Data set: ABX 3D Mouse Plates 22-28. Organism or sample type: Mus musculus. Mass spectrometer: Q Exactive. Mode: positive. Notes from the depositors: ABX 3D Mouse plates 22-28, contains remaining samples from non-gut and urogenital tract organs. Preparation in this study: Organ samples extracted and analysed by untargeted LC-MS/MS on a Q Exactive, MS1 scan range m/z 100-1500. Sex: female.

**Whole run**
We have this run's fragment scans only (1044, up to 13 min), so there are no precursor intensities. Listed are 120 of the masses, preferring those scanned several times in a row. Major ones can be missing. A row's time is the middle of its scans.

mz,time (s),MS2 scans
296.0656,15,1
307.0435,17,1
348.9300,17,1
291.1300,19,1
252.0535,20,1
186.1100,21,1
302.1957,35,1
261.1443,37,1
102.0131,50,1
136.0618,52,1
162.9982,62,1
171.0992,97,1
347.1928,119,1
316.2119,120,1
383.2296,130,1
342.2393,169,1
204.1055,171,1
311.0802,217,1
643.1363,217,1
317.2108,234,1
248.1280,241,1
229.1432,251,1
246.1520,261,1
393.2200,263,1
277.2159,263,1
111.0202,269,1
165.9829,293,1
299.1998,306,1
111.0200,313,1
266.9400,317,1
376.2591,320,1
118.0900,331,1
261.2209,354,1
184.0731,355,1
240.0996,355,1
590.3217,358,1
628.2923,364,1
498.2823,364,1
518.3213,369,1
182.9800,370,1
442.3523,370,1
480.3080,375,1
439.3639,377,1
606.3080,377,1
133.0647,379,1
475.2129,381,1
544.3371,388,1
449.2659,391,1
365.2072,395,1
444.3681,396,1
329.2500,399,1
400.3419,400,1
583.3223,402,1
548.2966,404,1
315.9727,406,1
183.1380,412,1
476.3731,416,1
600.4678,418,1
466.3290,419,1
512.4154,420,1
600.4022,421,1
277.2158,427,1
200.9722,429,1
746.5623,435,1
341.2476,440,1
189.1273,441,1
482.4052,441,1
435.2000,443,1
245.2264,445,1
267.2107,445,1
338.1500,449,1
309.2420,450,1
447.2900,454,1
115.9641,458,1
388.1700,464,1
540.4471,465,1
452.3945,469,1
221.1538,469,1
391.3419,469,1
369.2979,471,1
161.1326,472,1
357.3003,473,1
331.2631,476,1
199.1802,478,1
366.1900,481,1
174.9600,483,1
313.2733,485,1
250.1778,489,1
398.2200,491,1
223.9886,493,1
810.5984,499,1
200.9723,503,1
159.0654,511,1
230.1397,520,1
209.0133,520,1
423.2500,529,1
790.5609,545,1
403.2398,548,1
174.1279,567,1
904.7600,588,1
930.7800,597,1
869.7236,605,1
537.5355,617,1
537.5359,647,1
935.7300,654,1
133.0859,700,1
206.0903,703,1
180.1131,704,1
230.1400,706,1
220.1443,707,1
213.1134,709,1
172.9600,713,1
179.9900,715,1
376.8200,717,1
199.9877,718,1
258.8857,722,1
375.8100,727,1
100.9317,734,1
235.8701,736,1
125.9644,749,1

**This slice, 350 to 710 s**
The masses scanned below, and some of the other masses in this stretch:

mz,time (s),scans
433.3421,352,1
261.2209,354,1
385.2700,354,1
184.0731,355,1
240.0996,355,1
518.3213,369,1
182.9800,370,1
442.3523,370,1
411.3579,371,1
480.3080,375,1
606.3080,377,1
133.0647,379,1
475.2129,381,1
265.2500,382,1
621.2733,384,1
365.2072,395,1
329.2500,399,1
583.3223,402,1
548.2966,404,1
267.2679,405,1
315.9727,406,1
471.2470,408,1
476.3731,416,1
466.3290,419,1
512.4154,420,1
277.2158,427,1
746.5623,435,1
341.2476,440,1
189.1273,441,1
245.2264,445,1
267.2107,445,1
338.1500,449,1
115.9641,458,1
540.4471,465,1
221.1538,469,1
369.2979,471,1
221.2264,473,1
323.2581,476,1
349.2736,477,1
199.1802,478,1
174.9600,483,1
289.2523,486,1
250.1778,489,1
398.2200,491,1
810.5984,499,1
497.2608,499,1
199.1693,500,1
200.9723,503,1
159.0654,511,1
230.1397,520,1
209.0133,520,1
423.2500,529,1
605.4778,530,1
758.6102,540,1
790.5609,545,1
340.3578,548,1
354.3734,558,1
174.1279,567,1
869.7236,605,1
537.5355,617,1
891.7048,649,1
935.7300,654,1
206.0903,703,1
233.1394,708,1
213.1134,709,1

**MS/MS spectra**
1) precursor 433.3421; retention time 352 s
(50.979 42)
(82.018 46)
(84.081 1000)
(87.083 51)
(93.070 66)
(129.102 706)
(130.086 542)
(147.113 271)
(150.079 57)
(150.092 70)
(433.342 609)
C26H44N2O3, [M+H]+: FA 20:4 amide of lysine or an isomer (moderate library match). The chain is known only by its carbons and double bonds.
Assigned peaks:
433.342 precursor
147.113 C6H15N2O2+
130.086 C6H12NO2+
129.102 C6H13N2O+
93.070 C7H9+
84.081 C5H10N+

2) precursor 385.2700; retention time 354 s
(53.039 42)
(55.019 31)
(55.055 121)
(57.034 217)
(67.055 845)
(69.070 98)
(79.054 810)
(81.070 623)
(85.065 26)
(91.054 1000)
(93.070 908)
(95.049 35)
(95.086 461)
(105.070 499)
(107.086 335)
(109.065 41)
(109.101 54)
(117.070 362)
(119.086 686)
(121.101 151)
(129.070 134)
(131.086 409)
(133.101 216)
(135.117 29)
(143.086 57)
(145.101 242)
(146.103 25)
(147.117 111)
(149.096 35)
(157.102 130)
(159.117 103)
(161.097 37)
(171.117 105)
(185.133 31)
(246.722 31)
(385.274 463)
Composition C18H42O6P+; not identified further. Possibly formed in the source.
Assigned peaks:
385.274 precursor
171.117 C13H15+
159.117 C12H15+
157.102 C12H13+
147.117 C11H15+
145.101 C11H13+
143.086 C11H11+
133.101 C10H13+
131.086 C10H11+
129.070 C10H9+
121.101 C9H13+
119.086 C9H11+
117.070 C9H9+
109.101 C8H13+
109.065 C7H9O+
107.086 C8H11+
105.070 C8H9+
95.086 C7H11+
93.070 C7H9+
91.054 C7H7+
81.070 C6H9+
79.054 C6H7+
69.070 C5H9+
67.055 C5H7+
57.034 C3H5O+
55.055 C4H7+
53.039 C4H5+

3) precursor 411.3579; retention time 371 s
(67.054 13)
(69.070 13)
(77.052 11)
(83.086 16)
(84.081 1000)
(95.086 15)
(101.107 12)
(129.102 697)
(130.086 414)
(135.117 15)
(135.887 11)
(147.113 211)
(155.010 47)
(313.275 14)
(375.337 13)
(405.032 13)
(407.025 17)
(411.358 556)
C24H47N2O3+; most likely C24H46N2O3 as [M+H]+. No structure assigned.
Assigned peaks:
411.358 precursor
147.113 C6H15N2O2+
130.086 C6H12NO2+
129.102 C6H13N2O+
84.081 C5H10N+

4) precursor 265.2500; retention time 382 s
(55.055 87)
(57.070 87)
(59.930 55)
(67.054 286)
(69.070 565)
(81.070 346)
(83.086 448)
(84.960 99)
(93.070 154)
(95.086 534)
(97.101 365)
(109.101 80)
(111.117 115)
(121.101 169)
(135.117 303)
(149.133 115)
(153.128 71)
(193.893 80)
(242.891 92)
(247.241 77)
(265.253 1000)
By mass alone: 57.070 C4H9+, 55.055 C4H7+. Tentative formulas, best first: C16H34NaO+, score 0.15.

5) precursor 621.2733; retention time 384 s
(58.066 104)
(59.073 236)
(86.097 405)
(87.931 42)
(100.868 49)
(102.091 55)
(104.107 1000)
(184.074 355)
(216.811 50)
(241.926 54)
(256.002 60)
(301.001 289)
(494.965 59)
By mass alone: 104.107 C5H14NO+, 102.091 C5H12NO+, 86.097 C5H12N+, 58.066 C3H8N+. Possible markers: 104.107 (choline).

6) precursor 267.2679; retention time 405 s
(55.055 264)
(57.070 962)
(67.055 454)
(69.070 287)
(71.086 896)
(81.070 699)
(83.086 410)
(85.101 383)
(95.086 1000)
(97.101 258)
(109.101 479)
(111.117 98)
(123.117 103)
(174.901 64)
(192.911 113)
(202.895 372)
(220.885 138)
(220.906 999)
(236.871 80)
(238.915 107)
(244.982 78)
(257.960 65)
Composition C18H35O+; not identified further. Class: Fatty Acyls.
Assigned peaks:
123.117 C9H15+
111.117 C8H15+
109.101 C8H13+
97.101 C7H13+
95.086 C7H11+
85.101 C6H13+
83.086 C6H11+
81.070 C6H9+
71.086 C5H11+
69.070 C5H9+
67.055 C5H7+
57.070 C4H9+
55.055 C4H7+

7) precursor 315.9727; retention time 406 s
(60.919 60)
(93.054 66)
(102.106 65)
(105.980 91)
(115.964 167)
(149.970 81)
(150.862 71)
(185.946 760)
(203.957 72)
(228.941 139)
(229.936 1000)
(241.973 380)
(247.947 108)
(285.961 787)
Reads as inorganic or metal-containing ion.

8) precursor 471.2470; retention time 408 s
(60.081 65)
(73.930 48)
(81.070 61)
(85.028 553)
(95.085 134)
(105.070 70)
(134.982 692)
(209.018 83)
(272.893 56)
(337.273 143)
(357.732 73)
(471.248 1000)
Tentative composition C22H41NaO7P+. This scan alone may not settle the call.
Possible structures for C22H41O7P [M+Na]+ (probability):
CCCCCC=CCC=CCCCCCCCC(=O)OCC(O)COP(=O)(O)OC 35%
other 65%
Assigned peaks:
471.248 precursor
209.018 C4H11NaO6P+
134.982 CH5NaO4P+
105.070 C8H9+
95.085 C7H11+
85.028 C4H5O2+
81.070 C6H9+

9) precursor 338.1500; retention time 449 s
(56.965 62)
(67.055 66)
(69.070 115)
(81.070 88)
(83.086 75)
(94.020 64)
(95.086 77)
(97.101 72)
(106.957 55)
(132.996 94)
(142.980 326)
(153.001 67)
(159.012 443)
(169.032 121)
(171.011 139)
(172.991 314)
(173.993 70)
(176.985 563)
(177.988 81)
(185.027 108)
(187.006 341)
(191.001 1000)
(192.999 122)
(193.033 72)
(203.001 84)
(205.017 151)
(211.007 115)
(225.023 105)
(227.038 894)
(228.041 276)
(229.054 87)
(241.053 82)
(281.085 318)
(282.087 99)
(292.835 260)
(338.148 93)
By mass alone: 97.101 C7H13+, 95.086 C7H11+, 83.086 C6H11+, 81.070 C6H9+, 69.070 C5H9+, 67.055 C5H7+.

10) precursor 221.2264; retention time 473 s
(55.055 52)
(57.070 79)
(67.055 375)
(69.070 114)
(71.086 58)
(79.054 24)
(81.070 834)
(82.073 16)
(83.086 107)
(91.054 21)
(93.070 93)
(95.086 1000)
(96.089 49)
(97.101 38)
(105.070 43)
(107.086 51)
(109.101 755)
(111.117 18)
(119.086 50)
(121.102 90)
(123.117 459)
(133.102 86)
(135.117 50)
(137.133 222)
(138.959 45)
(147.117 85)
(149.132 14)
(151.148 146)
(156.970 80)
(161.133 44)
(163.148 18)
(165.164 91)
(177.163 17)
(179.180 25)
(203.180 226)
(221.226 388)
Composition C16H29+; not identified further.
Assigned peaks:
221.226 precursor
165.164 C12H21+ loss of C4H8
151.148 C11H19+ loss of C5H10
137.133 C10H17+ loss of C6H12
135.117 C10H15+ loss of C6H14
123.117 C9H15+ loss of C7H14
121.102 C9H13+
109.101 C8H13+
107.086 C8H11+
95.086 C7H11+
93.070 C7H9+
83.086 C6H11+
81.070 C6H9+
71.086 C5H11+
69.070 C5H9+
67.055 C5H7+
57.070 C4H9+
55.055 C4H7+

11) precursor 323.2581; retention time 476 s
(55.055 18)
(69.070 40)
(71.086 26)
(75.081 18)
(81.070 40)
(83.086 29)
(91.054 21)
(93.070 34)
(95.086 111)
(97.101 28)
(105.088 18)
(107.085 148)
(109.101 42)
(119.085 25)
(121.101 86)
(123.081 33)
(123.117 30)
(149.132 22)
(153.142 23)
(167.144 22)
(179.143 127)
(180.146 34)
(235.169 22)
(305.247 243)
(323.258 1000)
Composition C20H35O3+; not identified further. Class: Hydroxy acids and derivatives.
Assigned peaks:
323.258 precursor
305.247 C20H33O2+ loss of H2O
235.169 C15H23O2+ loss of C5H12O
179.143 C12H19O+
167.144 C11H19O+
149.132 C11H17+
123.117 C9H15+
123.081 C8H11O+
121.101 C9H13+
119.085 C9H11+
109.101 C8H13+
107.085 C8H11+
97.101 C7H13+
95.086 C7H11+
93.070 C7H9+
91.054 C7H7+
83.086 C6H11+
81.070 C6H9+
75.081 C4H11O+
71.086 C5H11+
69.070 C5H9+
55.055 C4H7+

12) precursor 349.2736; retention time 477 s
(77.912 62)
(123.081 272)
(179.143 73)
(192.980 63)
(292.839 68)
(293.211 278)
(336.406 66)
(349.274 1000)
Composition C22H37O3+; not identified further.
Possible structures for C22H36O3 [M+H]+ (probability):
CCCC=Cc1oc(CCCCCCCCCCC(=O)O)c(C)c1C 13%
other 87%
Assigned peaks:
349.274 precursor
293.211 C18H29O3+ loss of C4H8
179.143 C12H19O+
123.081 C8H11O+

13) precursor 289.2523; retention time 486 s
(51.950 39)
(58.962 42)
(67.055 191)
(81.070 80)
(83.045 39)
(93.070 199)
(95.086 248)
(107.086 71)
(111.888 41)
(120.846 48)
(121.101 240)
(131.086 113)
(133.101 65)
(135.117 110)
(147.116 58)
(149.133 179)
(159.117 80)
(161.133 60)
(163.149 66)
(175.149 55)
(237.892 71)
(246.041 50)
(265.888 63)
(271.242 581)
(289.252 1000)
Composition C20H33O+; not identified further.
Assigned peaks:
289.252 precursor
271.242 C20H31+ loss of H2O
175.149 C13H19+
163.149 C12H19+
161.133 C12H17+
159.117 C12H15+
149.133 C11H17+
135.117 C10H15+
133.101 C10H13+
131.086 C10H11+
121.101 C9H13+
107.086 C8H11+
95.086 C7H11+
93.070 C7H9+
81.070 C6H9+
67.055 C5H7+

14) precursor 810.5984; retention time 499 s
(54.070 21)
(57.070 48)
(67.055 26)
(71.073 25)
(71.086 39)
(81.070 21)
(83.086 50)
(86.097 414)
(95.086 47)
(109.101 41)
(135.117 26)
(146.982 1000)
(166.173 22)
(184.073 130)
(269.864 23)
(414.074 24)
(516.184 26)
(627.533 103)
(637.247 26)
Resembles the [M+Na]+ spectrum of PC 34:1 (m/z 782.5670); the precursor differs by +C2H4. Likely C44H86NO8P, observed as [M+Na]+. The link is tentative.
Assigned peaks:
146.982 C2H5NaO4P+
135.117 C10H15+
109.101 C8H13+
95.086 C7H11+
86.097 C5H12N+
83.086 C6H11+
81.070 C6H9+
71.086 C5H11+

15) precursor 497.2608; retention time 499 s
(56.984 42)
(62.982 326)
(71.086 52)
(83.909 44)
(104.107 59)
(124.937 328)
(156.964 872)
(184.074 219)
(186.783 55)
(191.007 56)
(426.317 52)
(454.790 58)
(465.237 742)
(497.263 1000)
By mass alone: 104.107 C5H14NO+, 71.086 C5H11+.

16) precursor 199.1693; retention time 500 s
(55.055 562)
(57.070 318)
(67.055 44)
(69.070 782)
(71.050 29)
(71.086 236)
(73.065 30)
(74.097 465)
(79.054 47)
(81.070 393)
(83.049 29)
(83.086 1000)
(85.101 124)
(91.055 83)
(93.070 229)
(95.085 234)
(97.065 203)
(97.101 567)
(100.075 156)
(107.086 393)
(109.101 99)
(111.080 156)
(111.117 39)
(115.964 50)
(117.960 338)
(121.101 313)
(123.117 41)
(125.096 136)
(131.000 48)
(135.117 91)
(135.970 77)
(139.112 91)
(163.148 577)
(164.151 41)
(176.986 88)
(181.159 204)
Composition C12H23O2+; not identified further.
Assigned peaks:
181.159 C12H21O+ loss of H2O
163.148 C12H19+ loss of 2 H2O
139.112 C9H15O+ loss of C3H8O
135.117 C10H15+
125.096 C8H13O+ loss of C4H10O
123.117 C9H15+ loss of C3H8O2
121.101 C9H13+
111.080 C7H11O+ loss of C5H12O
109.101 C8H13+ loss of C4H10O2
107.086 C8H11+
97.101 C7H13+
97.065 C6H9O+
95.085 C7H11+
93.070 C7H9+
91.055 C7H7+
85.101 C6H13+
83.086 C6H11+
81.070 C6H9+
79.054 C6H7+
71.086 C5H11+
69.070 C5H9+
67.055 C5H7+
57.070 C4H9+
55.055 C4H7+

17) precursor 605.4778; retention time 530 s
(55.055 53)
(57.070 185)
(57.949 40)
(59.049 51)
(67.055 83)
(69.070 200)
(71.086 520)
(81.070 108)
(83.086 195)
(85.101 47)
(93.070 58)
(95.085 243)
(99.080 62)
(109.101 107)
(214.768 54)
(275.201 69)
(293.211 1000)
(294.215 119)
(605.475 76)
Tentative composition C37H65O6+.
Assigned peaks:
605.475 precursor
293.211 C18H29O3+
275.201 C18H27O2+
109.101 C8H13+
99.080 C6H11O+
95.085 C7H11+
93.070 C7H9+
85.101 C6H13+
83.086 C6H11+
81.070 C6H9+
71.086 C5H11+
69.070 C5H9+
67.055 C5H7+
59.049 C3H7O+
57.070 C4H9+
55.055 C4H7+

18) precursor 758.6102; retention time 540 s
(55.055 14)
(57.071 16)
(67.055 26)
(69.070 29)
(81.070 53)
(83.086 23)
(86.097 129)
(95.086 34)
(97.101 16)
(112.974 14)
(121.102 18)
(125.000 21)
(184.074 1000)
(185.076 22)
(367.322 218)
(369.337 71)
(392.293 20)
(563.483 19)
Composition C43H85NO7P+; not identified further.
Assigned peaks:
369.337 C23H45O3+
367.322 C23H43O3+
184.074 C5H15NO4P+
86.097 C5H12N+
81.070 C6H9+

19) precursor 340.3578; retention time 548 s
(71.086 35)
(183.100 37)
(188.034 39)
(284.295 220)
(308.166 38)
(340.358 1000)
Composition C22H46NO+; not identified further.
Assigned peaks:
340.358 precursor
284.295 C18H38NO+ loss of C4H8
71.086 C5H11+

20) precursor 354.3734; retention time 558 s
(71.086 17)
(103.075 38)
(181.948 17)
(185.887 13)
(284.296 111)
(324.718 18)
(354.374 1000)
C23H48NO+; most likely C23H47NO as [M+H]+. No structure assigned.
Assigned peaks:
354.374 precursor
284.296 C18H38NO+ loss of C5H10
71.086 C5H11+

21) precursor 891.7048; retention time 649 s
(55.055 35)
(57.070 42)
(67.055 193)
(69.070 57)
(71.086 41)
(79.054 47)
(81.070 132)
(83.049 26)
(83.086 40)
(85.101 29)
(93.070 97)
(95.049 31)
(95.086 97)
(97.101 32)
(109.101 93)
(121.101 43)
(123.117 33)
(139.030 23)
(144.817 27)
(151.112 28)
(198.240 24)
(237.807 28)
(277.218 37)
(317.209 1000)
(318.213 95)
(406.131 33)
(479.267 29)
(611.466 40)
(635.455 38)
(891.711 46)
Tentative composition C55H96NaO7+.
Assigned peaks:
891.711 precursor
317.209 C18H30NaO3+
121.101 C9H13+
109.101 C8H13+
95.086 C7H11+
93.070 C7H9+
81.070 C6H9+
79.054 C6H7+
71.086 C5H11+
69.070 C5H9+
67.055 C5H7+
57.070 C4H9+

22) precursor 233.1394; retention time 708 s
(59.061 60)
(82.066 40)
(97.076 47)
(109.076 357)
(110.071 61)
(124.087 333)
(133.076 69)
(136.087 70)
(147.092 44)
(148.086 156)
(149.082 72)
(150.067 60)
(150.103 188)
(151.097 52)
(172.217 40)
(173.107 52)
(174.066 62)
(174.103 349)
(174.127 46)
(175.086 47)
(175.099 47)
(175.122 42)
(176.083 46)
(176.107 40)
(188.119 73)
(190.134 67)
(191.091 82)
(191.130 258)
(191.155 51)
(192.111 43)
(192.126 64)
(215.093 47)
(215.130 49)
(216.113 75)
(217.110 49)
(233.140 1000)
Tentative composition C12H17N4O+.
Assigned peaks:
233.140 precursor
216.113 C12H14N3O+ loss of NH3
215.130 C12H15N4+ loss of H2O
192.126 C11H16N2O+•
191.130 C10H15N4+ loss of C2H2O
190.134 C11H16N3+ loss of HNCO
188.119 C11H14N3+ loss of CH3NO
176.107 C11H14NO+ loss of CH3N3
176.083 C9H10N3O+ loss of C3H7N
175.122 C11H15N2+ loss of CH2N2O
175.099 C11H13NO+•
175.086 C10H11N2O+ loss of C2H6N2
174.103 C10H12N3+ loss of C2H5NO
174.066 C9H8N3O+ loss of C3H9N
173.107 C11H13N2+ loss of CH4N2O
151.097 C7H11N4+ loss of C5H6O
150.103 C8H12N3+ loss of C4H5NO
150.067 C7H8N3O+ loss of C5H9N
149.082 C7H9N4+ loss of C5H8O
147.092 C9H11N2+ loss of C3H6N2O
136.087 C7H10N3+ loss of C5H7NO
133.076 C8H9N2+
124.087 C6H10N3+
110.071 C5H8N3+
109.076 C6H9N2+
97.076 C5H9N2+
82.066 C5H8N+
59.061 C2H7N2+

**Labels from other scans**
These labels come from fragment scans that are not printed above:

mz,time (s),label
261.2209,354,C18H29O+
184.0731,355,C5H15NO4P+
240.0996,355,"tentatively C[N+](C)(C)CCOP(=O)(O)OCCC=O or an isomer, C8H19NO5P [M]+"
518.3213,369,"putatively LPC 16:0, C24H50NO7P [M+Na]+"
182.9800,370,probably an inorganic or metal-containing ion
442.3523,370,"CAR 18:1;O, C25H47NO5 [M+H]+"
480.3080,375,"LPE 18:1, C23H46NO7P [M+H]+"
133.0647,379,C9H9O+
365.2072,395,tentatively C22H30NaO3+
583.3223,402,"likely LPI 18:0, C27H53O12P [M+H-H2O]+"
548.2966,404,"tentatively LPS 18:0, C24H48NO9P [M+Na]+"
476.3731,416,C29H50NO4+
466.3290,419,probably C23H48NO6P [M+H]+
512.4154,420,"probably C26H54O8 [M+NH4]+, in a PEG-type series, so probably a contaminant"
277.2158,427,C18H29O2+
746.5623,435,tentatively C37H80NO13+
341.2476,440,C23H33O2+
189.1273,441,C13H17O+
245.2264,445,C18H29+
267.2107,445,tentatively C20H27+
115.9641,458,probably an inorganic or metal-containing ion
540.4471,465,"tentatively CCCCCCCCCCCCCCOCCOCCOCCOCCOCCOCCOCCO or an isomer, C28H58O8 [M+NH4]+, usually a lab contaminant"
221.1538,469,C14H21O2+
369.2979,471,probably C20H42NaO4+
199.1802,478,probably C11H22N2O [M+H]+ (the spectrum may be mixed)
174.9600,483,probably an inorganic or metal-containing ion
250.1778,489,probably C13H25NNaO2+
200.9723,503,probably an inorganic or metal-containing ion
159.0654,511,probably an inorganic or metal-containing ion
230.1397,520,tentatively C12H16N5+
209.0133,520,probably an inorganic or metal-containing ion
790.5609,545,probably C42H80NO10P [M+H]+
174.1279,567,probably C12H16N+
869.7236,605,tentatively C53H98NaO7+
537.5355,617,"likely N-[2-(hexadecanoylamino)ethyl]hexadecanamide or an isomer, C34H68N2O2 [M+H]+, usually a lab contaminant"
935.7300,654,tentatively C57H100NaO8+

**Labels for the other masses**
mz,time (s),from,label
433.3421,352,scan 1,"tentatively FA 20:4 amide of lysine or an isomer, C26H44N2O3 [M+H]+"
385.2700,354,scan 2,probably C18H42O6P+
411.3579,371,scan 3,probably C24H46N2O3 [M+H]+
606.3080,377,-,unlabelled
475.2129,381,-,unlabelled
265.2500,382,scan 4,unlabelled
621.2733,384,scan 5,unlabelled
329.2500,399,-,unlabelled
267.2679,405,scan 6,C18H35O+
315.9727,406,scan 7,probably an inorganic or metal-containing ion
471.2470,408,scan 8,tentatively C22H41NaO7P+
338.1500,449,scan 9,unlabelled
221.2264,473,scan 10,C16H29+
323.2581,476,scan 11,C20H35O3+
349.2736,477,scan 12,C22H37O3+
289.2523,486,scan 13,C20H33O+
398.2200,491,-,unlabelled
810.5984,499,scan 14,probably C44H86NO8P [M+Na]+
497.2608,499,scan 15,unlabelled
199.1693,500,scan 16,C12H23O2+
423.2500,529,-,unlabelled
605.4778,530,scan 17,tentatively C37H65O6+
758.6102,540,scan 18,C43H85NO7P+
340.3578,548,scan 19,C22H46NO+
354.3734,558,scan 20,probably C23H47NO [M+H]+
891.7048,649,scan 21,tentatively C55H96NaO7+
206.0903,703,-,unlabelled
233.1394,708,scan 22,tentatively C12H17N4O+
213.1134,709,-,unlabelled